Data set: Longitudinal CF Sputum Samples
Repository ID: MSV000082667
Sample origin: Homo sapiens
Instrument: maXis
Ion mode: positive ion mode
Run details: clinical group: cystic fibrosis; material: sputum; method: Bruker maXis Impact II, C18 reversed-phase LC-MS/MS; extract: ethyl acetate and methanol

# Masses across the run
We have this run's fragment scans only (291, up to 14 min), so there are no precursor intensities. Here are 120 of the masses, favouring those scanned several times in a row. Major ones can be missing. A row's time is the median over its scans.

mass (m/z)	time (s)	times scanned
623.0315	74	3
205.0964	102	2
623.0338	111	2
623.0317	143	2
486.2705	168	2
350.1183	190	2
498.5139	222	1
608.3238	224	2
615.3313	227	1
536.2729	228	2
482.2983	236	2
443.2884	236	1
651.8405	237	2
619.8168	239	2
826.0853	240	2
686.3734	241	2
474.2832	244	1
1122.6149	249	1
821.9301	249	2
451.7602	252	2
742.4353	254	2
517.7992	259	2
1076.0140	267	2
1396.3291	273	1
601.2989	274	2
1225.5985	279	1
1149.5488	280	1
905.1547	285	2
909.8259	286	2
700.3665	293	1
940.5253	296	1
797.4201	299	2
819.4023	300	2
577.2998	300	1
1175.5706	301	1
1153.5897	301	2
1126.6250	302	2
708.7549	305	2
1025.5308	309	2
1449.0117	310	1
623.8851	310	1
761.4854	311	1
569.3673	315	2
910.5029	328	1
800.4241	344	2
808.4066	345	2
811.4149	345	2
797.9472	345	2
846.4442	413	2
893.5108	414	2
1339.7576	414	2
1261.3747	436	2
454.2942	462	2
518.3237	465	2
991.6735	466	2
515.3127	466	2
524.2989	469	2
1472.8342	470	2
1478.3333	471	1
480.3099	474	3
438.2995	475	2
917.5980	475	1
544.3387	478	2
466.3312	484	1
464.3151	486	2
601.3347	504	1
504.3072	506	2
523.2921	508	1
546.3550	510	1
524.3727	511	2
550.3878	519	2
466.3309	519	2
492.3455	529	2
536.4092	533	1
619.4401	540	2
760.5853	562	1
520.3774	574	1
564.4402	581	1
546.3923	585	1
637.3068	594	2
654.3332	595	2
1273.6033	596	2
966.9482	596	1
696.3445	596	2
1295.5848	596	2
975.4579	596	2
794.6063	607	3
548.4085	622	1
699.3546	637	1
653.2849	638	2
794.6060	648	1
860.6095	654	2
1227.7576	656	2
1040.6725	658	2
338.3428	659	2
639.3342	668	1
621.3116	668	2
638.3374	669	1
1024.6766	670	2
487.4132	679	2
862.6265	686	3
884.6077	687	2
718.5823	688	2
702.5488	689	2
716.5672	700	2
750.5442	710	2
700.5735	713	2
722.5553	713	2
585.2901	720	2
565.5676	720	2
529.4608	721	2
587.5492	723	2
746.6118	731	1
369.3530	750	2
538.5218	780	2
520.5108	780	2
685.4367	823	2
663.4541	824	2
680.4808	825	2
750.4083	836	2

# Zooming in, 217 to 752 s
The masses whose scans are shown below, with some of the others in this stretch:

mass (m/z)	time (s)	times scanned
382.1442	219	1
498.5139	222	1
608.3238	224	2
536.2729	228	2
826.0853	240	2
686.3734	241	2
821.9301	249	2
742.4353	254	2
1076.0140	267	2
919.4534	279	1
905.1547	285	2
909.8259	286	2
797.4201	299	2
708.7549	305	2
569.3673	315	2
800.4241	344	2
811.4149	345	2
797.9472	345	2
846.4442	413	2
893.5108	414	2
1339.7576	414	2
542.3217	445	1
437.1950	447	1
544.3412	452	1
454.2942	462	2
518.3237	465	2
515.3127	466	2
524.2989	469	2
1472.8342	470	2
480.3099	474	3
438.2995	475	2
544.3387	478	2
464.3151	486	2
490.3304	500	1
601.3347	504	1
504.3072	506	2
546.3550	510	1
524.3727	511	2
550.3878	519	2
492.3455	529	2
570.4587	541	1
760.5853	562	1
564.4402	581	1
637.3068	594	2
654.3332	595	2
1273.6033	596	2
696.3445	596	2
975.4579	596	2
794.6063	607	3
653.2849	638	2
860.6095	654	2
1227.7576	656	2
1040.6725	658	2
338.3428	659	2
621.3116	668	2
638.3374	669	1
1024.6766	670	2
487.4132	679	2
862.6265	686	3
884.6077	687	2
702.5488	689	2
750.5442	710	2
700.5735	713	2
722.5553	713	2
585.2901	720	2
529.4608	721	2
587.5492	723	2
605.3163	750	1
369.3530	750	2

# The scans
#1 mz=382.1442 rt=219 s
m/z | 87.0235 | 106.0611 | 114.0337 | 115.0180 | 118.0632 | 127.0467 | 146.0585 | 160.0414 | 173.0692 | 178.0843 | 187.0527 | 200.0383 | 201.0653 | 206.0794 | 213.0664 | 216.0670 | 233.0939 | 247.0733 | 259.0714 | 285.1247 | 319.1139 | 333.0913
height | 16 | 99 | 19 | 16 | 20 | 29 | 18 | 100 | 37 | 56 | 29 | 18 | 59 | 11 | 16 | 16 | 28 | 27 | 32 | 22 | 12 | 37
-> C17H24N3O5S+; most likely C17H23N3O5S as [M+H]+. No structure assigned. Estimated probability 0.79. Likely class: Carboxylic acids and derivatives.
Assigned peaks: 187.0527 C7H11N2O2S+ loss of C10H13NO3 | 200.0383 C8H10NO3S+ loss of C9H14N2O2 | 201.0653 C11H9N2O2+ loss of C6H15NO3S | 216.0670 C15H8N2+• | 233.0939 C15H11N3+• | 247.0733 C15H9N3O+• | 259.0714 C13H11N2O4+
Candidates for C17H23N3O5S [M+H]+, with the chance of each: COC(=O)C(NC(=O)C(N)c1ccccc1)C1NC(C(=O)O)C(C)(C)S1 (in silico) 0.14 | none of these 0.86

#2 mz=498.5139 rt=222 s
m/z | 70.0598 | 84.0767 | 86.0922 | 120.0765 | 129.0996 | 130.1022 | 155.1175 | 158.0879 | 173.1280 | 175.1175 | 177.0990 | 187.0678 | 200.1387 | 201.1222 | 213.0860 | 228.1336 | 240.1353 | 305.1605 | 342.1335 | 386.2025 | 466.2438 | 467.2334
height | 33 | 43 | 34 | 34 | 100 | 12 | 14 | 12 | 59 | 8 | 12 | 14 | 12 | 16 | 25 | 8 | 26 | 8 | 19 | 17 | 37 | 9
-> Fragments with one fitting formula: 173.1280 C8H17N2O2+, 155.1175 C8H15N2O+. No formula scored well. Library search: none.

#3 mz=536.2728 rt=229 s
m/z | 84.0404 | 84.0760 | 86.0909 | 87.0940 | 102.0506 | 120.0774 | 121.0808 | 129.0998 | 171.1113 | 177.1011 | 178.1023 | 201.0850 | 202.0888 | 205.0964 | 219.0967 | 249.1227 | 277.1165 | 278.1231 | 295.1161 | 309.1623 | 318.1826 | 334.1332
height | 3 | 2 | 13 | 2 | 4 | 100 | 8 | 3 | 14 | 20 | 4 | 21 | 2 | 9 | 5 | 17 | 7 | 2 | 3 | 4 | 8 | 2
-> C25H38N5O8+; most likely C25H37N5O8 as [M+H]+. No structure assigned. Estimated probability 0.79.
Assigned peaks: 120.0774 C3H10N3O2+ | 177.1011 C10H13N2O+ | 201.0850 C6H11N5O3+• | 205.0964 C11H13N2O2+ | 219.0967 C8H15N2O5+ | 249.1227 C13H17N2O3+

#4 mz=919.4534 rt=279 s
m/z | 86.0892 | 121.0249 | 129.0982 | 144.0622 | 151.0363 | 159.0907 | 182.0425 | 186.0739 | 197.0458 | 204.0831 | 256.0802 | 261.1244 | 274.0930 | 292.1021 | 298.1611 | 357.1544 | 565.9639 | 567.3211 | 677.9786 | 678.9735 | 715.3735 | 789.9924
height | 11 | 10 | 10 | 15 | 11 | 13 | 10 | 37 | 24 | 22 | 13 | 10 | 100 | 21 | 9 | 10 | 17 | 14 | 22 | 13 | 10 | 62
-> No formula scored well. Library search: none.

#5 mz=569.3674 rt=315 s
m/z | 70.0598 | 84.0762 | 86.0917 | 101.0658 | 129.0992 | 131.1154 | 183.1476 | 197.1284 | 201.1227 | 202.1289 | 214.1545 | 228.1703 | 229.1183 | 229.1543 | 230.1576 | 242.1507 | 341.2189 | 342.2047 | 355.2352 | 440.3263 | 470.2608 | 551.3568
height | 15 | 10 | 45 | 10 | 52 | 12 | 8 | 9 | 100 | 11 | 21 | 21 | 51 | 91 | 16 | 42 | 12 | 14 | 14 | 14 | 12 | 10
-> C27H49N6O7+; most likely C27H48N6O7 as [M+H]+. No structure assigned. Estimated probability 0.71.
Assigned peaks: 197.1284 C10H17N2O2+ | 201.1227 C9H17N2O3+ | 214.1545 C10H20N3O2+ | 228.1703 C11H22N3O2+ | 229.1183 C10H17N2O4+ | 229.1543 C11H21N2O3+ | 341.2189 C16H29N4O4+ | 355.2352 C19H33NO5+• | 440.3263 C25H40N6O+• | 470.2608 C21H36N5O7+ loss of C6H13N

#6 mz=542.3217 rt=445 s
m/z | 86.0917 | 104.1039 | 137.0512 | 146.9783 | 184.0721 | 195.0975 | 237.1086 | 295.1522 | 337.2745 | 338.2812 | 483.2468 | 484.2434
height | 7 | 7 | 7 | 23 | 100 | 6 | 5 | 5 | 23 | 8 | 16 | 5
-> Best ion formula, uncertain: C26H50NNaO7P+. Estimated probability 0.87. Likely class: Glycerophospholipids.
Assigned peaks: 237.1086 C11H18NaO4+ | 337.2745 C21H37O3+ | 483.2468 C23H41NaO7P+ loss of C3H9N | 484.2434 C22H40NNaO7P+ loss of C4H10

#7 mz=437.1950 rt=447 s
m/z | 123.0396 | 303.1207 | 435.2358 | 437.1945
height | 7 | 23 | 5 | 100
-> Best ion formula, uncertain: C24H30NaO6+. Estimated probability 0.90.
Assigned peaks: 303.1207 C15H20NaO5+ loss of C9H10O | 437.1945 C24H30NaO6+ precursor
Candidates for C24H30O6 [M+Na]+, with the chance of each: CCc1ccc(C2OC3COC(c4ccc(CC)cc4)OC3C(C(O)CO)O2)cc1 0.12 | Dimethyldibenzylidene sorbitol, Cc1ccc(C2OC3COC(c4ccc(C)c(C)c4)OC3C(C(O)CO)O2)cc1C 0.07 | none of these 0.81

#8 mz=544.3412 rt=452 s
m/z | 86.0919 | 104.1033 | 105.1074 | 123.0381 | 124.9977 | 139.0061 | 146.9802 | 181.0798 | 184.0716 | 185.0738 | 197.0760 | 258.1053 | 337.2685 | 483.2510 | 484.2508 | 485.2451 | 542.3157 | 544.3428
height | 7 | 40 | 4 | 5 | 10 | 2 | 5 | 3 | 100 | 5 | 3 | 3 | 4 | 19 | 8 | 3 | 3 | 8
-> Composition C28H51NO7P+; not identified further. A better scan would help confirm this.

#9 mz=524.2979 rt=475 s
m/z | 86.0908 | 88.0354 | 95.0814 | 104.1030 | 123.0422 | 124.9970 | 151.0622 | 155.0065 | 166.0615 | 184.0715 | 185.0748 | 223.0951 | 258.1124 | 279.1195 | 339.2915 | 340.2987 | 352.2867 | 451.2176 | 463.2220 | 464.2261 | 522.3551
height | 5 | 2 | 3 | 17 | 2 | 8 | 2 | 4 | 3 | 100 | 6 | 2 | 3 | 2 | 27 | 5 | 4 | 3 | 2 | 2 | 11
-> Best ion formula, uncertain: C24H47NO9P+. A better scan would help confirm this.

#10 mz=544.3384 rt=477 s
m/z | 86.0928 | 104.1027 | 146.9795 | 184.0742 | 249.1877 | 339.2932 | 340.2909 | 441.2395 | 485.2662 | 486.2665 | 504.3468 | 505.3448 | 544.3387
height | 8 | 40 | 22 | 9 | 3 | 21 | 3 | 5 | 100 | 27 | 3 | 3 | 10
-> Composition C26H52NNaO7P+; not identified further. Another ion of the same compound would help confirm this.

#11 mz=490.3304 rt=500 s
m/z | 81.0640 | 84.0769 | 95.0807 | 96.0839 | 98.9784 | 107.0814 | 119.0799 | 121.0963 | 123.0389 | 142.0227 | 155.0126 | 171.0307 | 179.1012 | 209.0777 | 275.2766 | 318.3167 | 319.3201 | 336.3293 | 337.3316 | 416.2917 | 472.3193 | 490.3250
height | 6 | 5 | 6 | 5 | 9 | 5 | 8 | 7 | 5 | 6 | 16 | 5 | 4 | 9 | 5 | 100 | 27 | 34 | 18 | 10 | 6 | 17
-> Best ion formula, uncertain: C25H49NO6P+. A better scan would help confirm this.

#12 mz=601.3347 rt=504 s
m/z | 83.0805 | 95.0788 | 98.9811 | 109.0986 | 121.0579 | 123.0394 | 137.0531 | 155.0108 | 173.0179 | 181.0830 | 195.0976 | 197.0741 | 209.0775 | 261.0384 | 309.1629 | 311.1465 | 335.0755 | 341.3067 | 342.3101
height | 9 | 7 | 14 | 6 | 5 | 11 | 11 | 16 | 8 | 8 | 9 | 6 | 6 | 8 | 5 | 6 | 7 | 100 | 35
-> Best ion formula, uncertain: C27H54O12P+. Another ion of the same compound would help confirm this.

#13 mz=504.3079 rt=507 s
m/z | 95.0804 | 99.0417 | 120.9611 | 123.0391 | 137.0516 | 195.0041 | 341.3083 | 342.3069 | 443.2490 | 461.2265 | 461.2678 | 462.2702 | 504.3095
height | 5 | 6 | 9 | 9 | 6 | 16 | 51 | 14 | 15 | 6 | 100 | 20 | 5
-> Composition C23H48NNaO7P+; not identified further. A better scan would help confirm this.

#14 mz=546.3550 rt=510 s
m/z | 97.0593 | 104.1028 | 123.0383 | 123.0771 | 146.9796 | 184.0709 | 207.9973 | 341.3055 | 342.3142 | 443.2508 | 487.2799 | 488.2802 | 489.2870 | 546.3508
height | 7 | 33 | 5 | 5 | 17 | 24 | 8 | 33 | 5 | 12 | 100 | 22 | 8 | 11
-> Likely the lipid LPC 18:0 (C26H54NO7P, [M+Na]+). Estimated probability 0.87.
Assigned peaks: 123.0771 C6H12NaO+ | 207.9973 C3H8NNaO6P+ | 341.3055 C21H41O3+ | 342.3142 C24H40N+ | 487.2799 C23H45NaO7P+ loss of C3H9N | 546.3508 C26H54NNaO7P+ precursor

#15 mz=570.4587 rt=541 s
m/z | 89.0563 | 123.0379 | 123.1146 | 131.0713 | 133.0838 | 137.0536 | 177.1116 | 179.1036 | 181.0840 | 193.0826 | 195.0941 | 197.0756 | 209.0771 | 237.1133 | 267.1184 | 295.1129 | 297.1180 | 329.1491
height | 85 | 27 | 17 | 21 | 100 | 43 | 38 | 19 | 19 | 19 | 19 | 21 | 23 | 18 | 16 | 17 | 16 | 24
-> Best ion formula, uncertain: C29H64NO9+. The call may need more than this one scan. Some main peaks are unassigned, so the spectrum may be mixed.

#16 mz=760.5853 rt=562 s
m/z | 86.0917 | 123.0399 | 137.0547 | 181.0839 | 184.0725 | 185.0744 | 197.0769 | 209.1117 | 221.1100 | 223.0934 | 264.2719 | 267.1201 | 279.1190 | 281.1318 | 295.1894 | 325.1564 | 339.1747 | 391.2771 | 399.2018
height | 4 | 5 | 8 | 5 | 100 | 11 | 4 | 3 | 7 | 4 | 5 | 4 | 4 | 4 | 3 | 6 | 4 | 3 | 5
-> Fragments are those of a phosphatidylcholine. Mass fits PC 34:1, C42H82NO8P, as [M+H]+.
Assigned peaks: 184.0725 C5H15NO4P+ | 325.1564 C17H26O4P+

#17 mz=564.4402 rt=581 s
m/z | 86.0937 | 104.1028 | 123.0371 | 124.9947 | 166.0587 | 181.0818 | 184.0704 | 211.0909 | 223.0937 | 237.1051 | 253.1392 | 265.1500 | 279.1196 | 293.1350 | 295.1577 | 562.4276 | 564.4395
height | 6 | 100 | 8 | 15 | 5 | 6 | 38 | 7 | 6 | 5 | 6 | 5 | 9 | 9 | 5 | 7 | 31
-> Composition C30H63NO6P+; not identified further. A better scan would help confirm this. Some main peaks are unassigned, so the spectrum may be mixed.

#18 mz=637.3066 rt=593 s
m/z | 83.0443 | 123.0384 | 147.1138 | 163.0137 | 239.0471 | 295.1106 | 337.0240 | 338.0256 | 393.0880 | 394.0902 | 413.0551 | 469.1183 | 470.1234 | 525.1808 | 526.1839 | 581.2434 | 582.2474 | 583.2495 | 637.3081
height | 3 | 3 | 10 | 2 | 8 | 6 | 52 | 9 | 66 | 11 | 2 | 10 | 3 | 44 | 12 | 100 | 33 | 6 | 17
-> Best ion formula, uncertain: C33H51O8P2+. Estimated probability 0.58.
Assigned peaks: 239.0471 C11H12O4P+ | 295.1106 C22H15O+ | 337.0240 C11H15O8P2+ | 469.1183 C21H27O8P2+ loss of C12H24 | 525.1808 C25H35O8P2+ loss of C8H16 | 581.2434 C29H43O8P2+ loss of C4H8 | 637.3081 C33H51O8P2+ precursor
Candidates for C33H50O8P2 [M+H]+, with the chance of each: CC(C)(C)c1ccc(OP2(=O)OCC3(CO2)COP(=O)(Oc2ccc(C(C)(C)C)cc2C(C)(C)C)OC3)c(C(C)(C)C)c1 0.47 | none of these 0.53

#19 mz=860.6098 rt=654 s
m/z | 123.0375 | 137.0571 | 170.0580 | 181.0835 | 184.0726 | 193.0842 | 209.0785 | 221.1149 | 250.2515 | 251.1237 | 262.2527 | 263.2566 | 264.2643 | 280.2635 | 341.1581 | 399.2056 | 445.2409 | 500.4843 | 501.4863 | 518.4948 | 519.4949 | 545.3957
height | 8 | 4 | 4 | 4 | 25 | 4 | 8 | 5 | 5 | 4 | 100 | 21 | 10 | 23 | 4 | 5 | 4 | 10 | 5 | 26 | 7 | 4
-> Tentatively the lipid Hex2Cer 34:2;O2 (C46H85NO13, [M+H]+). Estimated probability 0.74.
Assigned peaks: 262.2527 C18H32N+ | 280.2635 C18H34NO+ | 501.4863 C31H65O4+

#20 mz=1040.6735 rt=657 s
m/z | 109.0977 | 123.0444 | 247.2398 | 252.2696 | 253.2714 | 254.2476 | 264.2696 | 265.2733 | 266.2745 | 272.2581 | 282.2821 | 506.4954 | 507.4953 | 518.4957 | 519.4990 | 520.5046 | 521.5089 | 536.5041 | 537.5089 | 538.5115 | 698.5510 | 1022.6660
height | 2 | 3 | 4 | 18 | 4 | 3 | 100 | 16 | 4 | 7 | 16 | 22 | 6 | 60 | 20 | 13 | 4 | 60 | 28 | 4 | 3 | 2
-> Best ion formula, uncertain: C52H98NO19+.

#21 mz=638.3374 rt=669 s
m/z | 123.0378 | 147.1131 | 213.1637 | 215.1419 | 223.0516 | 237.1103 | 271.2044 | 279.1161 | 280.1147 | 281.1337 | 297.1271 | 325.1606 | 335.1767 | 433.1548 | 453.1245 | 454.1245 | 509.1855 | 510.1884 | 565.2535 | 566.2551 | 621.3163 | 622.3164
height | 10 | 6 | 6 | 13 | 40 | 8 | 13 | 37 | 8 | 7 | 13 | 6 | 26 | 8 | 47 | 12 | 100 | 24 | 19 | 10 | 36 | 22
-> Tentatively CC(C)(C)c1ccc(OP2OCC3(CO2)COP(=O)(Oc2ccc(C(C)(C)C)cc2C(C)(C)C)OC3)c(C(C)(C)C)c1 (C33H50O7P2, [M+NH4]+). Estimated probability 0.52.
Assigned peaks: 213.1637 C16H21+ | 215.1419 C15H19O+ | 223.0516 C11H12O3P+ | 271.2044 C19H27O+ | 279.1161 C22H15+ | 297.1271 C22H17O+ | 335.1767 C19H28O3P+ | 433.1548 C19H31O7P2+ | 509.1855 C25H35O7P2+ loss of C8H19N | 622.3164 C33H52O7P2+•
Candidates for C33H50O7P2 [M+NH4]+, with the chance of each: CC(C)(C)c1ccc(OP2OCC3(CO2)COP(=O)(Oc2ccc(C(C)(C)C)cc2C(C)(C)C)OC3)c(C(C)(C)C)c1 0.52 | none of these 0.48

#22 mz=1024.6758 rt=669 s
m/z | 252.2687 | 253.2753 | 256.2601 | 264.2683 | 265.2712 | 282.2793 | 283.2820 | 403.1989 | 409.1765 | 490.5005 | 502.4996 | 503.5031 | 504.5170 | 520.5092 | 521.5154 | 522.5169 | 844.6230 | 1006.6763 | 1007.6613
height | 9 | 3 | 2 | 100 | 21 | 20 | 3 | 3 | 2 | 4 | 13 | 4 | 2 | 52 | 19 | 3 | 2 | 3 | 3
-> C52H98NO18+; most likely C52H97NO18 as [M+H]+. No structure assigned. Estimated probability 0.95. Likely class: Sphingolipids.
Assigned peaks: 252.2687 C17H34N+ | 264.2683 C18H34N+ | 282.2793 C18H36NO+
Candidates for C52H97NO18 [M+H]+, with the chance of each: CCCCCCCCCCCCCC=CC(O)C(COC1OC(CO)C(OC2OC(CO)C(OC3OC(CO)C(O)C(O)C3O)C(O)C2O)C(O)C1O)NC(=O)CCCCCCCCCCCCCCC 0.14 | iGb3Cer d18:1/16:0, CCCCCCCCCCCCCC=CC(O)C(COC1OC(CO)C(OC2OC(CO)C(O)C(OC3OC(CO)C(O)C(O)C3O)C2O)C(O)C1O)NC(=O)CCCCCCCCCCCCCCC 0.05 | none of these 0.81

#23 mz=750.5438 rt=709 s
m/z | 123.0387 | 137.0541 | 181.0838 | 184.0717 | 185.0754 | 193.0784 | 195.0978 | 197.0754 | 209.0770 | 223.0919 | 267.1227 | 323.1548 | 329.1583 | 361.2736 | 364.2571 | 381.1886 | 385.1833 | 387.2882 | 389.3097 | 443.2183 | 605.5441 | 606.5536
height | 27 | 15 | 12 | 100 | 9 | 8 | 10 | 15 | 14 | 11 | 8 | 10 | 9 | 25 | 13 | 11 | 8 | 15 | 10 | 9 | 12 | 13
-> Composition C43H77NO7P+; not identified further. A better scan would help confirm this.

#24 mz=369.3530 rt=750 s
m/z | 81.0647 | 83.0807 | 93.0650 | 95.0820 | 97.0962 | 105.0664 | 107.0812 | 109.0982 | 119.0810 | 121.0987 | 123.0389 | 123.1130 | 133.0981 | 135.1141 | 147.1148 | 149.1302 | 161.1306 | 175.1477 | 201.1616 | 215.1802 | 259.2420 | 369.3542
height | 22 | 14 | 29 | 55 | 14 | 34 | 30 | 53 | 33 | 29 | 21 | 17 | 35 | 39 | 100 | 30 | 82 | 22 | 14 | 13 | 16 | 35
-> Composition C27H45+; not identified further. Some main peaks are unassigned, so the spectrum may be mixed.

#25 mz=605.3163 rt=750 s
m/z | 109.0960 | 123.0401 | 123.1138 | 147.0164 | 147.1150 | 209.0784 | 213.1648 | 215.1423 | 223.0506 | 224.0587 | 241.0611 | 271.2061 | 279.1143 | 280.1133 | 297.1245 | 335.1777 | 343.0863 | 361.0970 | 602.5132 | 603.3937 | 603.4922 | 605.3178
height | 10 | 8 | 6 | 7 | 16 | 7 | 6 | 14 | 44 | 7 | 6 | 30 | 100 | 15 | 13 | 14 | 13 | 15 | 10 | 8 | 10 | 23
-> [M+H]+ of C33H50O6P2, probably Bis (2,4-di-tert-butylphenyl) pentaerythritol diphosphite, CC(C)(C)c1ccc(OP2OCC3(CO2)COP(Oc2ccc(C(C)(C)C)cc2C(C)(C)C)OC3)c(C(C)(C)C)c1. Estimated probability 0.71. Likely class: Benzene and substituted derivatives.
Assigned peaks: 215.1423 C15H19O+ | 271.2061 C19H27O+ | 279.1143 C15H20O3P+ | 335.1777 C19H28O3P+ | 343.0863 C15H21O5P2+ | 361.0970 C15H23O6P2+ | 605.3178 C33H51O6P2+ precursor
Candidates for C33H50O6P2 [M+H]+, with the chance of each: Bis (2,4-di-tert-butylphenyl) pentaerythritol diphosphite, CC(C)(C)c1ccc(OP2OCC3(CO2)COP(Oc2ccc(C(C)(C)C)cc2C(C)(C)C)OC3)c(C(C)(C)C)c1 0.71 | none of these 0.29

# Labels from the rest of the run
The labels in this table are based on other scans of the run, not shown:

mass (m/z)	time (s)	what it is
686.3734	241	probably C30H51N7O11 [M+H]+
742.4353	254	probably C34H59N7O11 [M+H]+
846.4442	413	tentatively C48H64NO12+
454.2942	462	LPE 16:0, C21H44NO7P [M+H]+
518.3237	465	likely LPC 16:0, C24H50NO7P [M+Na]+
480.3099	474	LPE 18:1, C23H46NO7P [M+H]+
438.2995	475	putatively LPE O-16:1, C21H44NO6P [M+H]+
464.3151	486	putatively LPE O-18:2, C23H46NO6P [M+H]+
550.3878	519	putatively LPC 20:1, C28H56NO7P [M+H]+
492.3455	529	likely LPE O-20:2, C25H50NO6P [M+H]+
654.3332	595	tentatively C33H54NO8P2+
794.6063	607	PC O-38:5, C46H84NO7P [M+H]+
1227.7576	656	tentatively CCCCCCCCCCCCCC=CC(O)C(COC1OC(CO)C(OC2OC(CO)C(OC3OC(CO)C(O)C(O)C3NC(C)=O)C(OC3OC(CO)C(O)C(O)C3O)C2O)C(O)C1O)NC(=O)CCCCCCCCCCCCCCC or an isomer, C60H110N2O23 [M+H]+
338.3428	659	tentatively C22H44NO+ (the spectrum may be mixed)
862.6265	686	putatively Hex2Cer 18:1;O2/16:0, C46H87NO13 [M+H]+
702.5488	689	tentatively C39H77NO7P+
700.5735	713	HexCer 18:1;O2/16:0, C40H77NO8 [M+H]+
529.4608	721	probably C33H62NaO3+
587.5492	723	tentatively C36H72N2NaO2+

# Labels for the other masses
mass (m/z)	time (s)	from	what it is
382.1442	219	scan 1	probably C17H23N3O5S [M+H]+
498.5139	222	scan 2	not assigned
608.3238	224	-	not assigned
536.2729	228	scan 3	probably C25H37N5O8 [M+H]+
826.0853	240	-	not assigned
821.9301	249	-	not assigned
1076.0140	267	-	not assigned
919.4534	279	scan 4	not assigned
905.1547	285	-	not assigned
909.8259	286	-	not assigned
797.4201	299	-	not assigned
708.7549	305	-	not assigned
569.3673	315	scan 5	probably C27H48N6O7 [M+H]+
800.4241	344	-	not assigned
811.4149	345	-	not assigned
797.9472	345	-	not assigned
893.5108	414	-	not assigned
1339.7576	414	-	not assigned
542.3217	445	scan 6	tentatively C26H50NNaO7P+
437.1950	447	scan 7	tentatively C24H30NaO6+
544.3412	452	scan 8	probably C28H51NO7P+
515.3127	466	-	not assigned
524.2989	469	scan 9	tentatively C24H47NO9P+
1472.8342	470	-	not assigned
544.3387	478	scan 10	probably C26H52NNaO7P+
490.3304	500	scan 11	tentatively C25H49NO6P+
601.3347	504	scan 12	tentatively C27H54O12P+
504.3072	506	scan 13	probably C23H48NNaO7P+
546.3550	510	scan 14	likely LPC 18:0, C26H54NO7P [M+Na]+
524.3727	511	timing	probably [M+H]+ of the molecule that gives 546.3550 (likely LPC 18:0)
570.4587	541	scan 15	tentatively C29H64NO9+ (the spectrum may be mixed)
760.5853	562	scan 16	PC 34:1, C42H82NO8P [M+H]+
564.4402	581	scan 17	probably C30H63NO6P+ (the spectrum may be mixed)
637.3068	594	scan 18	tentatively C33H51O8P2+
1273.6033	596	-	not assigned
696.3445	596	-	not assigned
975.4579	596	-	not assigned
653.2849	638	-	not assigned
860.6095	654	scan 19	tentatively Hex2Cer 34:2;O2, C46H85NO13 [M+H]+
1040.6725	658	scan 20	tentatively C52H98NO19+
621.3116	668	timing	probably [M+H]+ of the molecule that gives 638.3374 (C33H50O7P2), usually a lab contaminant
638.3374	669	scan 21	tentatively CC(C)(C)c1ccc(OP2OCC3(CO2)COP(=O)(Oc2ccc(C(C)(C)C)cc2C(C)(C)C)OC3)c(C(C)(C)C)c1, C33H50O7P2 [M+NH4]+, usually a lab contaminant
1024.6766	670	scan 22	probably C52H97NO18 [M+H]+
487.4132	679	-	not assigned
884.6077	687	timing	probably [M+Na]+ of the molecule that gives 862.6265 (putatively Hex2Cer 18:1;O2/16:0)
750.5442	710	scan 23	probably C43H77NO7P+
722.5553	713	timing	probably [M+Na]+ of the molecule that gives 700.5735 (HexCer 18:1;O2/16:0)
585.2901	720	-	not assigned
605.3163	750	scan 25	likely Bis (2,4-di-tert-butylphenyl) pentaerythritol diphosphite, C33H50O6P2 [M+H]+, usually a lab contaminant
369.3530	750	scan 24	probably C27H45+ (the spectrum may be mixed)

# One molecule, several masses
- At 510 s, 2 masses probably come from one molecule, likely LPC 18:0 (C26H54NO7P): 546.3550 [M+Na]+ and 524.3727 [M+H]+.
- At 669 s, 2 masses probably come from one molecule, tentatively CC(C)(C)c1ccc(OP2OCC3(CO2)COP(=O)(Oc2ccc(C(C)(C)C)cc2C(C)(C)C)OC3)c(C(C)(C)C)c1 (C33H50O7P2), usually a lab contaminant: 638.3374 [M+NH4]+ and 621.3116 [M+H]+.
- At 686 s, 2 masses probably come from one molecule, putatively Hex2Cer 18:1;O2/16:0 (C46H87NO13): 862.6265 [M+H]+ and 884.6077 [M+Na]+.
- At 713 s, 2 masses probably come from one molecule, HexCer 18:1;O2/16:0 (C40H77NO8): 700.5735 [M+H]+ and 722.5553 [M+Na]+.